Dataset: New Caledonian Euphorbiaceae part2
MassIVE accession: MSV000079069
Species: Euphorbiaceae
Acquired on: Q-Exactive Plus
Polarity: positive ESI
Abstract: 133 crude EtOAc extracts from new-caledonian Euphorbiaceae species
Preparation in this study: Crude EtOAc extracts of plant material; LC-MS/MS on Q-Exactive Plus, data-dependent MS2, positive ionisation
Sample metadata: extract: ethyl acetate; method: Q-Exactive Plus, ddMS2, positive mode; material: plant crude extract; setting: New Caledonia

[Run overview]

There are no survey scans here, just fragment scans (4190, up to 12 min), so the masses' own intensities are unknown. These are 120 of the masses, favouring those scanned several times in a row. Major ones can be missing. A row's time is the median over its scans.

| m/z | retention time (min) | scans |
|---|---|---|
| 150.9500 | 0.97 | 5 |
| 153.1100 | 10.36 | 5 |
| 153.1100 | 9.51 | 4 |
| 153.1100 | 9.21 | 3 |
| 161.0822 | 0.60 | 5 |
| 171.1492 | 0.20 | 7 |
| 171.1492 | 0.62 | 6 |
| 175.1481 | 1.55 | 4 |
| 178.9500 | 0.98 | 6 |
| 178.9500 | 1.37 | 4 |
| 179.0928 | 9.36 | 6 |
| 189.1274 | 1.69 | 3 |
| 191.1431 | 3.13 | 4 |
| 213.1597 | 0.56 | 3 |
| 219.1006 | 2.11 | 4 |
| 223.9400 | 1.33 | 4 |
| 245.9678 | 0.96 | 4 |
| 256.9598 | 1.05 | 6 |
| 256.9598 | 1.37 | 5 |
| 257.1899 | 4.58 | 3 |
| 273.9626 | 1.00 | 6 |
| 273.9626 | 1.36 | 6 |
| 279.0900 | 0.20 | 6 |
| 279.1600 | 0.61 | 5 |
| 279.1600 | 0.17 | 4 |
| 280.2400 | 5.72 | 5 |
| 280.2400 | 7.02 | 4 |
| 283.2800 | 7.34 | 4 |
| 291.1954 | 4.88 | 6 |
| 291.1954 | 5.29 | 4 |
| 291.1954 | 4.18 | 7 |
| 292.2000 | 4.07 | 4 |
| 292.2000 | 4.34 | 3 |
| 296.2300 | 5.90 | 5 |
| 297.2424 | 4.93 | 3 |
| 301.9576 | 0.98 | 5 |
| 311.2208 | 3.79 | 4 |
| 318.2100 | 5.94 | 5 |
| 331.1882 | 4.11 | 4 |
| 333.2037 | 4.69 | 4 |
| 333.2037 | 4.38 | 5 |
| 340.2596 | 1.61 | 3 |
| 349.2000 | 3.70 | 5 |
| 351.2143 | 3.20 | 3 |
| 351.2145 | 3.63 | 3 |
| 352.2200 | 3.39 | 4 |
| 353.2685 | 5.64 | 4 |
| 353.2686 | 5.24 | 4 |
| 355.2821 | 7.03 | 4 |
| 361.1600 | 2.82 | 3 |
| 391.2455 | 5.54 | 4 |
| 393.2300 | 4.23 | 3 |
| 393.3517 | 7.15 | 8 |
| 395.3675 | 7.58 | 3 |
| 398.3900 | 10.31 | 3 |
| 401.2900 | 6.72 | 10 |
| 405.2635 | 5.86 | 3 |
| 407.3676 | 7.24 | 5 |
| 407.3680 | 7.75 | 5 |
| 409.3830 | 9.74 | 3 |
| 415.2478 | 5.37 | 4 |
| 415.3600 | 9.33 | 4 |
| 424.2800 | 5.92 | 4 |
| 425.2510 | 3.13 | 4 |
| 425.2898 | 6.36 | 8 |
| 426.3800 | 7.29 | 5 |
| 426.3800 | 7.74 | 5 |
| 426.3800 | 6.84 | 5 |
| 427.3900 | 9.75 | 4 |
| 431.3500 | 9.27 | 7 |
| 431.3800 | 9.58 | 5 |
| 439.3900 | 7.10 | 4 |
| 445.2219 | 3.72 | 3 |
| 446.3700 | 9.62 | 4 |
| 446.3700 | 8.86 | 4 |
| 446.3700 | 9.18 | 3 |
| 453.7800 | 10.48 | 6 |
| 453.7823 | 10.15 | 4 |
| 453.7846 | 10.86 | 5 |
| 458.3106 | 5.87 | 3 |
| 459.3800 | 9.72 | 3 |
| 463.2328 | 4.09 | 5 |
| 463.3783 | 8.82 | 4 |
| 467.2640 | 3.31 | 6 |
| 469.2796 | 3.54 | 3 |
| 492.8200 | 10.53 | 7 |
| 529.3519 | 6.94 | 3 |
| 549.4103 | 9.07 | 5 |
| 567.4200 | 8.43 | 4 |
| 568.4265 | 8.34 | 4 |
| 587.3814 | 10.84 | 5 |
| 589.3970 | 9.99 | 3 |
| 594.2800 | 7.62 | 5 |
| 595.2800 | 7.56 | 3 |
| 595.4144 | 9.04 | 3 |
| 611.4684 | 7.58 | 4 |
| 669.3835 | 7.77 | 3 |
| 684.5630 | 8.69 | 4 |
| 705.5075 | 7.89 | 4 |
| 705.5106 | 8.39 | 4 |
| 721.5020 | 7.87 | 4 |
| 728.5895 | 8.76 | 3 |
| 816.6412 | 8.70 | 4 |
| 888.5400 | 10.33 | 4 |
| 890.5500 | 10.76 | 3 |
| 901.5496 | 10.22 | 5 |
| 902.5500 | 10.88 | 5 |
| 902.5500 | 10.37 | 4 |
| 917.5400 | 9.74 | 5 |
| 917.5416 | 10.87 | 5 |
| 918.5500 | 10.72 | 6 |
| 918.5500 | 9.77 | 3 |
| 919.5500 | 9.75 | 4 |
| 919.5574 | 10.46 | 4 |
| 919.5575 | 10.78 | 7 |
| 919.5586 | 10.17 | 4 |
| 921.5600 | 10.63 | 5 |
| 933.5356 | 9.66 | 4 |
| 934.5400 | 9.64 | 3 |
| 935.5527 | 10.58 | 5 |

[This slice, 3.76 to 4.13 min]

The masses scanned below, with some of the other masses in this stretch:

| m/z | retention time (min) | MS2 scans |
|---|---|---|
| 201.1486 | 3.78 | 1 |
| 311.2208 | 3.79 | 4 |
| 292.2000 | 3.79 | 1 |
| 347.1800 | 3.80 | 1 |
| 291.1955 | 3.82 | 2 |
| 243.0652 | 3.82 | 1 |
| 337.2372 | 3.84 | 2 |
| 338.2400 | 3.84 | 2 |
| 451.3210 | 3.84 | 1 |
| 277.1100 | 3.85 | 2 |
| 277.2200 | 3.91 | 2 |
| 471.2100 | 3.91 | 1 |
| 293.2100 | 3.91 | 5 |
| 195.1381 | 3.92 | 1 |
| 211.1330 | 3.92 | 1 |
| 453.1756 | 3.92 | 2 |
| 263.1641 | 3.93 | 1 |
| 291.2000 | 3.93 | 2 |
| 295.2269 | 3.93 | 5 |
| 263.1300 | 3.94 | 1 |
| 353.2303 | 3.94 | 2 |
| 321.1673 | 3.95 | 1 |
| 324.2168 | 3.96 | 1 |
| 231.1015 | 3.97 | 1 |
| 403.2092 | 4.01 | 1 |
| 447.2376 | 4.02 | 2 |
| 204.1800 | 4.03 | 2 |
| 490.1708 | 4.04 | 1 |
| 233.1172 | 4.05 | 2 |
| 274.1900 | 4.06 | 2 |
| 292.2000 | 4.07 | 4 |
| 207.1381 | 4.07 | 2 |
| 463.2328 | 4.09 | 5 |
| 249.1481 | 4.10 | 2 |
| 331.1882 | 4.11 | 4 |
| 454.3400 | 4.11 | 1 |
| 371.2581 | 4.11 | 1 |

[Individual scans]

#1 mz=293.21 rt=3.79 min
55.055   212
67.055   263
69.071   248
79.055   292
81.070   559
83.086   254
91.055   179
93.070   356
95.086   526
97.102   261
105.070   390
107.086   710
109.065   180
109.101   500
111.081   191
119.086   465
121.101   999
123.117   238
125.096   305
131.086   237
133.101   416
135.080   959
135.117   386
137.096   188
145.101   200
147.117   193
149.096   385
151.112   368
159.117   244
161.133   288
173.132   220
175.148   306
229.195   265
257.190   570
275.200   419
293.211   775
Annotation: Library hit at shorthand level: FA 18:2;O3 | C18H32O5 | [M+H-2H2O]+. The places of the oxygens and of any double bond are not determined. Class: fatty acid.
Annotated peaks: 293.211 = C18H29O3+ precursor; 275.200 = C18H27O2+; 257.190 = C18H25O+; 229.195 = C17H25+; 173.132 = C13H17+; 161.133 = C12H17+; 159.117 = C12H15+; 151.112 = C10H15O+; 149.096 = C10H13O+; 145.101 = C11H13+; 137.096 = C9H13O+; 135.080 = C9H11O+; 131.086 = C10H11+; 125.096 = C8H13O+; 123.117 = C9H15+; 119.086 = C9H11+; 109.101 = C8H13+; 109.065 = C7H9O+; 107.086 = C8H11+; 105.070 = C8H9+; 97.102 = C7H13+; 95.086 = C7H11+; 93.070 = C7H9+; 91.055 = C7H7+; 83.086 = C6H11+; 81.070 = C6H9+; 79.055 = C6H7+; 69.071 = C5H9+; 67.055 = C5H7+; 55.055 = C4H7+

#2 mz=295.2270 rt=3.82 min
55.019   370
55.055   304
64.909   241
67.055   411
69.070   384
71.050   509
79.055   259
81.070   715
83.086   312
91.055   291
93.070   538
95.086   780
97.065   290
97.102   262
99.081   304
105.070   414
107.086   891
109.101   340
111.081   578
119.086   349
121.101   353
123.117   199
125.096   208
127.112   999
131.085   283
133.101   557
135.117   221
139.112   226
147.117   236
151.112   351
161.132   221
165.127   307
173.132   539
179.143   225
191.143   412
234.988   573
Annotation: Best formula C18H30O3 as [M+H]+; not identified further.
Annotated peaks: 191.143 = C13H19O+; 179.143 = C12H19O+; 165.127 = C11H17O+; 161.132 = C12H17+; 151.112 = C10H15O+; 139.112 = C9H15O+; 131.085 = C10H11+; 127.112 = C8H15O+; 125.096 = C8H13O+; 123.117 = C9H15+; 119.086 = C9H11+; 111.081 = C7H11O+; 109.101 = C8H13+; 107.086 = C8H11+; 105.070 = C8H9+; 99.081 = C6H11O+; 97.102 = C7H13+; 97.065 = C6H9O+; 95.086 = C7H11+; 93.070 = C7H9+; 91.055 = C7H7+; 83.086 = C6H11+; 81.070 = C6H9+; 79.055 = C6H7+; 71.050 = C4H7O+; 69.070 = C5H9+; 67.055 = C5H7+; 55.055 = C4H7+; 55.019 = C3H3O+

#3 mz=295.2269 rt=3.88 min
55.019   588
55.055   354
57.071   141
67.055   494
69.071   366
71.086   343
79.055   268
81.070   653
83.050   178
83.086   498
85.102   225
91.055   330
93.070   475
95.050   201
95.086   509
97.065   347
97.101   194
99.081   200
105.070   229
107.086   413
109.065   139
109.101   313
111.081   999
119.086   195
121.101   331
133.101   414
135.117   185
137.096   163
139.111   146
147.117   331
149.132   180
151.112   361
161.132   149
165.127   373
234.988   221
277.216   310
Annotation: Best formula C18H30O3 as [M+H]+; not identified further.
Annotated peaks: 277.216 = C18H29O2+; 165.127 = C11H17O+; 161.132 = C12H17+; 151.112 = C10H15O+; 149.132 = C11H17+; 139.111 = C9H15O+; 137.096 = C9H13O+; 119.086 = C9H11+; 111.081 = C7H11O+; 109.101 = C8H13+; 109.065 = C7H9O+; 107.086 = C8H11+; 105.070 = C8H9+; 99.081 = C6H11O+; 97.101 = C7H13+; 97.065 = C6H9O+; 95.086 = C7H11+; 95.050 = C6H7O+; 93.070 = C7H9+; 91.055 = C7H7+; 85.102 = C6H13+; 83.086 = C6H11+; 83.050 = C5H7O+; 81.070 = C6H9+; 79.055 = C6H7+; 71.086 = C5H11+; 69.071 = C5H9+; 67.055 = C5H7+; 57.071 = C4H9+; 55.055 = C4H7+; 55.019 = C3H3O+

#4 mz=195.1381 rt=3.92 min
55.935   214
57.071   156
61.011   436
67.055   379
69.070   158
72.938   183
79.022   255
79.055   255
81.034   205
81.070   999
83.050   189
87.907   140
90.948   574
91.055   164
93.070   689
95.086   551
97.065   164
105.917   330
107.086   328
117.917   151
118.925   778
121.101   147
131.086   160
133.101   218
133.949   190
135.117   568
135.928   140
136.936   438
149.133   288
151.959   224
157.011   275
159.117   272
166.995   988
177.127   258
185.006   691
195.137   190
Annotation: Fragments with one fitting formula: 149.133 C11H17+, 107.086 C8H11+, 97.065 C6H9O+, 95.086 C7H11+, 93.070 C7H9+, 91.055 C7H7+, 83.050 C5H7O+, 81.070 C6H9+, 81.034 C5H5O+, 79.055 C6H7+, 69.070 C5H9+, 67.055 C5H7+, 57.071 C4H9+.

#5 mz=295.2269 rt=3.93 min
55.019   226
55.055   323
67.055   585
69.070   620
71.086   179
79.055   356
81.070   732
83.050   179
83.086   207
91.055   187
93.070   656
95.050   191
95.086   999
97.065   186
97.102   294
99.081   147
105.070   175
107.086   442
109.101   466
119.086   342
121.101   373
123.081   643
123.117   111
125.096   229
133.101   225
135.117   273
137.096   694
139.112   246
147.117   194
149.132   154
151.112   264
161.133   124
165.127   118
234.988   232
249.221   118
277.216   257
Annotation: Lipid FA 18:3;O (C18H30O3, [M+H]+), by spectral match. Belongs to fatty acid.
Annotated peaks: 277.216 = C18H29O2+; 165.127 = C11H17O+; 161.133 = C12H17+; 151.112 = C10H15O+; 149.132 = C11H17+; 137.096 = C9H13O+; 125.096 = C8H13O+; 123.117 = C9H15+; 123.081 = C8H11O+; 119.086 = C9H11+; 109.101 = C8H13+; 107.086 = C8H11+; 105.070 = C8H9+; 99.081 = C6H11O+; 97.102 = C7H13+; 97.065 = C6H9O+; 95.086 = C7H11+; 95.050 = C6H7O+; 93.070 = C7H9+; 91.055 = C7H7+; 83.086 = C6H11+; 83.050 = C5H7O+; 81.070 = C6H9+; 79.055 = C6H7+; 71.086 = C5H11+; 69.070 = C5H9+; 67.055 = C5H7+; 55.055 = C4H7+

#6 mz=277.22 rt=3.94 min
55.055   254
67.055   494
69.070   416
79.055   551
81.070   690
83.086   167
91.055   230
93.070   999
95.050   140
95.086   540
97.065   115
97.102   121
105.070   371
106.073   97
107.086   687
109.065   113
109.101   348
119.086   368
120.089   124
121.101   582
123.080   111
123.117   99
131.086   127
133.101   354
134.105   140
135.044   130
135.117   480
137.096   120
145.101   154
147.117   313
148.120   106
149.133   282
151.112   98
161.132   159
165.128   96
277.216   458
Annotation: Fragments with one fitting formula: 69.070 C5H9+, 67.055 C5H7+, 55.055 C4H7+.

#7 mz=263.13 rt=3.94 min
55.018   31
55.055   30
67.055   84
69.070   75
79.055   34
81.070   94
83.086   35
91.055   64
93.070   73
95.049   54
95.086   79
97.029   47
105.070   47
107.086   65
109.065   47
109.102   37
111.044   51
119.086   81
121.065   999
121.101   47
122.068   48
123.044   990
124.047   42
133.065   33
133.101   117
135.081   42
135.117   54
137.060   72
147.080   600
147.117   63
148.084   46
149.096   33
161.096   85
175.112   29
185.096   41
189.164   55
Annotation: Fragments with one fitting formula: 119.086 C9H11+, 107.086 C8H11+, 95.086 C7H11+, 95.049 C6H7O+, 93.070 C7H9+, 91.055 C7H7+, 81.070 C6H9+, 69.070 C5H9+, 67.055 C5H7+.

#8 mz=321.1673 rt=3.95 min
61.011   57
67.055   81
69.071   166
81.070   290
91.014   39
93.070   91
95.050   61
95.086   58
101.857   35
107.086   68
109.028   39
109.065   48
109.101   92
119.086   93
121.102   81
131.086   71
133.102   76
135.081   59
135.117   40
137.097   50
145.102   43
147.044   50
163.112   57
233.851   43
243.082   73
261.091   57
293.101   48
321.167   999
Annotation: Fragments with one fitting formula: 137.097 C9H13O+, 135.081 C9H11O+, 131.086 C10H11+, 119.086 C9H11+, 109.101 C8H13+, 109.065 C7H9O+, 107.086 C8H11+, 95.086 C7H11+, 95.050 C6H7O+, 93.070 C7H9+, 81.070 C6H9+, 69.071 C5H9+, 67.055 C5H7+.

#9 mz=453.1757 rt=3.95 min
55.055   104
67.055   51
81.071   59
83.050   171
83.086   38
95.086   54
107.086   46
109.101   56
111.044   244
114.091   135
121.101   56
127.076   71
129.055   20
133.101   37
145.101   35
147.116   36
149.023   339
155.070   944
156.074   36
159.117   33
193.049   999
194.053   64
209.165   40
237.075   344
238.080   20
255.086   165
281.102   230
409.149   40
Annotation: Fragments with one fitting formula: 127.076 C7H11O2+, 114.091 C6H12NO+, 111.044 C6H7O2+, 109.101 C8H13+, 95.086 C7H11+, 83.050 C5H7O+, 81.071 C6H9+, 67.055 C5H7+, 55.055 C4H7+.

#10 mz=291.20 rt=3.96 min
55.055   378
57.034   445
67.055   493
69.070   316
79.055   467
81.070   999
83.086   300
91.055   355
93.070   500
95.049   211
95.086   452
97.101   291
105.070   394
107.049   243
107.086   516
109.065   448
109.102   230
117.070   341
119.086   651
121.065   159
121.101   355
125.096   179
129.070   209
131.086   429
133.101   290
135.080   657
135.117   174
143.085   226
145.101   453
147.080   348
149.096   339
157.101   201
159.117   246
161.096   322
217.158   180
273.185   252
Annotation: Fragments with one fitting formula: 97.101 C7H13+, 91.055 C7H7+, 83.086 C6H11+, 81.070 C6H9+, 79.055 C6H7+, 69.070 C5H9+, 67.055 C5H7+, 57.034 C3H5O+, 55.055 C4H7+.

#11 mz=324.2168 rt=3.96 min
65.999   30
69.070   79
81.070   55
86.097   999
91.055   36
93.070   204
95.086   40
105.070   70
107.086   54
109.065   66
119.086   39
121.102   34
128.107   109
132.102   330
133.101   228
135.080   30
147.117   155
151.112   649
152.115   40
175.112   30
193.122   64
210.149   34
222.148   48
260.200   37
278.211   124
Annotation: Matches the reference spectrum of JA-L-Ile. Formula C18H29NO4, ion [M+H]+, structure CCC=CCC1C(=O)CCC1CC(=O)NC(C(=O)O)C(C)CC. Regioisomers cannot be ruled out by MS2. Compound class: Organic acids and derivatives > Carboxylic acids and derivatives.
Annotated peaks: 278.211 = C17H28NO2+; 222.148 = C13H20NO2+; 210.149 = C12H20NO2+; 193.122 = C12H17O2+; 175.112 = C12H15O+; 151.112 = C10H15O+; 132.102 = C6H14NO2+; 128.107 = C7H14NO+; 119.086 = C9H11+; 109.065 = C7H9O+; 107.086 = C8H11+; 105.070 = C8H9+; 95.086 = C7H11+; 93.070 = C7H9+; 91.055 = C7H7+; 86.097 = C5H12N+; 81.070 = C6H9+; 69.070 = C5H9+

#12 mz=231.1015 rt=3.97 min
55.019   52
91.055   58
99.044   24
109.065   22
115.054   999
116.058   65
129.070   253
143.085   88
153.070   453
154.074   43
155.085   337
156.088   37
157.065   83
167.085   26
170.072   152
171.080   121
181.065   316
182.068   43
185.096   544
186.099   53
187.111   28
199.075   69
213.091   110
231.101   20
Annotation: C14H14O3, seen as [M+H]+. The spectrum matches Kawain, COC1=CC(=O)OC(C=Cc2ccccc2)C1 (MSI level 2). Class: Phenylpropanoids and polyketides > Kavalactones.
Annotated peaks: 231.101 = C14H15O3+ precursor; 213.091 = C14H13O2+; 199.075 = C13H11O2+; 185.096 = C13H13O+; 181.065 = C13H9O+; 171.080 = C12H11O+; 170.072 = C12H10O+•; 167.085 = C13H11+; 157.065 = C11H9O+; 155.085 = C12H11+; 153.070 = C12H9+; 143.085 = C11H11+; 129.070 = C10H9+; 115.054 = C9H7+; 109.065 = C7H9O+; 99.044 = C5H7O2+; 91.055 = C7H7+ benzyl/tropylium; 55.019 = C3H3O+

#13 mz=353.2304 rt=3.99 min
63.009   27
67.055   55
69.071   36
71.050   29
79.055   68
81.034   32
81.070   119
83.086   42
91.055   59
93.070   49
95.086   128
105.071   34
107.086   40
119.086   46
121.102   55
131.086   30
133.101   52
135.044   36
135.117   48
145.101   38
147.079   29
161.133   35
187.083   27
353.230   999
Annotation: Fragments with one fitting formula: 161.133 C12H17+, 145.101 C11H13+, 131.086 C10H11+, 119.086 C9H11+, 107.086 C8H11+, 95.086 C7H11+, 93.070 C7H9+, 91.055 C7H7+, 83.086 C6H11+, 81.070 C6H9+, 81.034 C5H5O+, 79.055 C6H7+, 71.050 C4H7O+, 69.071 C5H9+, 67.055 C5H7+. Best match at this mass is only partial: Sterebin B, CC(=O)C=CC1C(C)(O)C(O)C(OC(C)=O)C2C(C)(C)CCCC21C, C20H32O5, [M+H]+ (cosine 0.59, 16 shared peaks).

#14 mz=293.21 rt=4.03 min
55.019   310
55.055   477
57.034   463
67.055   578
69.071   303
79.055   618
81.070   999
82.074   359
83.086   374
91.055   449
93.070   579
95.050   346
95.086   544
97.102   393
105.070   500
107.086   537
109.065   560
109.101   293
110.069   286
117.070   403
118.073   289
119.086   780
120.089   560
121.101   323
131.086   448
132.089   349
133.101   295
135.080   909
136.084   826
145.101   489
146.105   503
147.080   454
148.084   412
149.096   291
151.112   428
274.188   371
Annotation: Fragments with one fitting formula: 151.112 C10H15O+, 149.096 C10H13O+, 145.101 C11H13+, 135.080 C9H11O+, 131.086 C10H11+, 119.086 C9H11+, 117.070 C9H9+, 109.101 C8H13+, 109.065 C7H9O+, 107.086 C8H11+, 105.070 C8H9+, 97.102 C7H13+, 95.086 C7H11+, 95.050 C6H7O+, 93.070 C7H9+, 91.055 C7H7+, 83.086 C6H11+, 81.070 C6H9+, 79.055 C6H7+, 69.071 C5H9+, 67.055 C5H7+, 57.034 C3H5O+, 55.055 C4H7+, 55.019 C3H3O+.

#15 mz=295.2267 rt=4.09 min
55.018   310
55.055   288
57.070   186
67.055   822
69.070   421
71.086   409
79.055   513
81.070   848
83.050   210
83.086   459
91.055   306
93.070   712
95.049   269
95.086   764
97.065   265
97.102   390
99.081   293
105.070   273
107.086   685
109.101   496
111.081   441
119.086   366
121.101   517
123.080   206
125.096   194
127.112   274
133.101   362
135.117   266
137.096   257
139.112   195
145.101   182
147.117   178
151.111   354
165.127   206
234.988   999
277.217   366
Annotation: Fragments with one fitting formula: 127.112 C8H15O+, 123.080 C8H11O+, 119.086 C9H11+, 111.081 C7H11O+, 109.101 C8H13+, 107.086 C8H11+, 105.070 C8H9+, 99.081 C6H11O+, 97.102 C7H13+, 97.065 C6H9O+, 95.086 C7H11+, 95.049 C6H7O+, 93.070 C7H9+, 91.055 C7H7+, 83.086 C6H11+, 83.050 C5H7O+, 81.070 C6H9+, 79.055 C6H7+, 71.086 C5H11+, 69.070 C5H9+, 67.055 C5H7+, 57.070 C4H9+, 55.055 C4H7+, 55.018 C3H3O+.

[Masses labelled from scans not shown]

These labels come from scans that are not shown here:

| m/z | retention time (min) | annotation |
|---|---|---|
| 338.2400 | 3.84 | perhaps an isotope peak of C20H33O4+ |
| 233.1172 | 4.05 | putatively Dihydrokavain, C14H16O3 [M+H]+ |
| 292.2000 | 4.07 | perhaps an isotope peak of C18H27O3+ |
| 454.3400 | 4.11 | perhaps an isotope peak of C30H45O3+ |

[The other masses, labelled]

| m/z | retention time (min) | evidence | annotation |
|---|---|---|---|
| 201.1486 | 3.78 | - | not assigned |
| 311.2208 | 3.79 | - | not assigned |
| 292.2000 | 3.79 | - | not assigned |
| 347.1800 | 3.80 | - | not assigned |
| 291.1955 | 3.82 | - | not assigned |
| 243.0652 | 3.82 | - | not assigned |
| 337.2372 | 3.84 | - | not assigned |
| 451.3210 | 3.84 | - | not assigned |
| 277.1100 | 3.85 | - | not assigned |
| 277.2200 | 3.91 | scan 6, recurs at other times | not assigned (perhaps background, or a peak's tail) |
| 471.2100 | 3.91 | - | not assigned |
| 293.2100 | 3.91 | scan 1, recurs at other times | putatively FA 18:2;O3, C18H32O5 [M+H-2H2O]+ (perhaps background, or a peak's tail) |
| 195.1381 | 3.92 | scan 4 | not assigned |
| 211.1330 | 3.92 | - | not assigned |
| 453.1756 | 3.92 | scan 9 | not assigned |
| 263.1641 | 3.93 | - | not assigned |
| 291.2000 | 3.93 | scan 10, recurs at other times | not assigned (perhaps background, or a peak's tail) |
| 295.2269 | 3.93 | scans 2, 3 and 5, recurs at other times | putatively FA 18:3;O, C18H30O3 [M+H]+ (perhaps background, or a peak's tail) |
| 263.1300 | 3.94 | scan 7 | not assigned |
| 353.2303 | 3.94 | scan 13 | not assigned |
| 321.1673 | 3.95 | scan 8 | not assigned |
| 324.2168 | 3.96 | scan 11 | putatively JA-L-Ile or an isomer, C18H29NO4 [M+H]+ |
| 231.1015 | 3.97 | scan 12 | putatively Kawain, C14H14O3 [M+H]+ |
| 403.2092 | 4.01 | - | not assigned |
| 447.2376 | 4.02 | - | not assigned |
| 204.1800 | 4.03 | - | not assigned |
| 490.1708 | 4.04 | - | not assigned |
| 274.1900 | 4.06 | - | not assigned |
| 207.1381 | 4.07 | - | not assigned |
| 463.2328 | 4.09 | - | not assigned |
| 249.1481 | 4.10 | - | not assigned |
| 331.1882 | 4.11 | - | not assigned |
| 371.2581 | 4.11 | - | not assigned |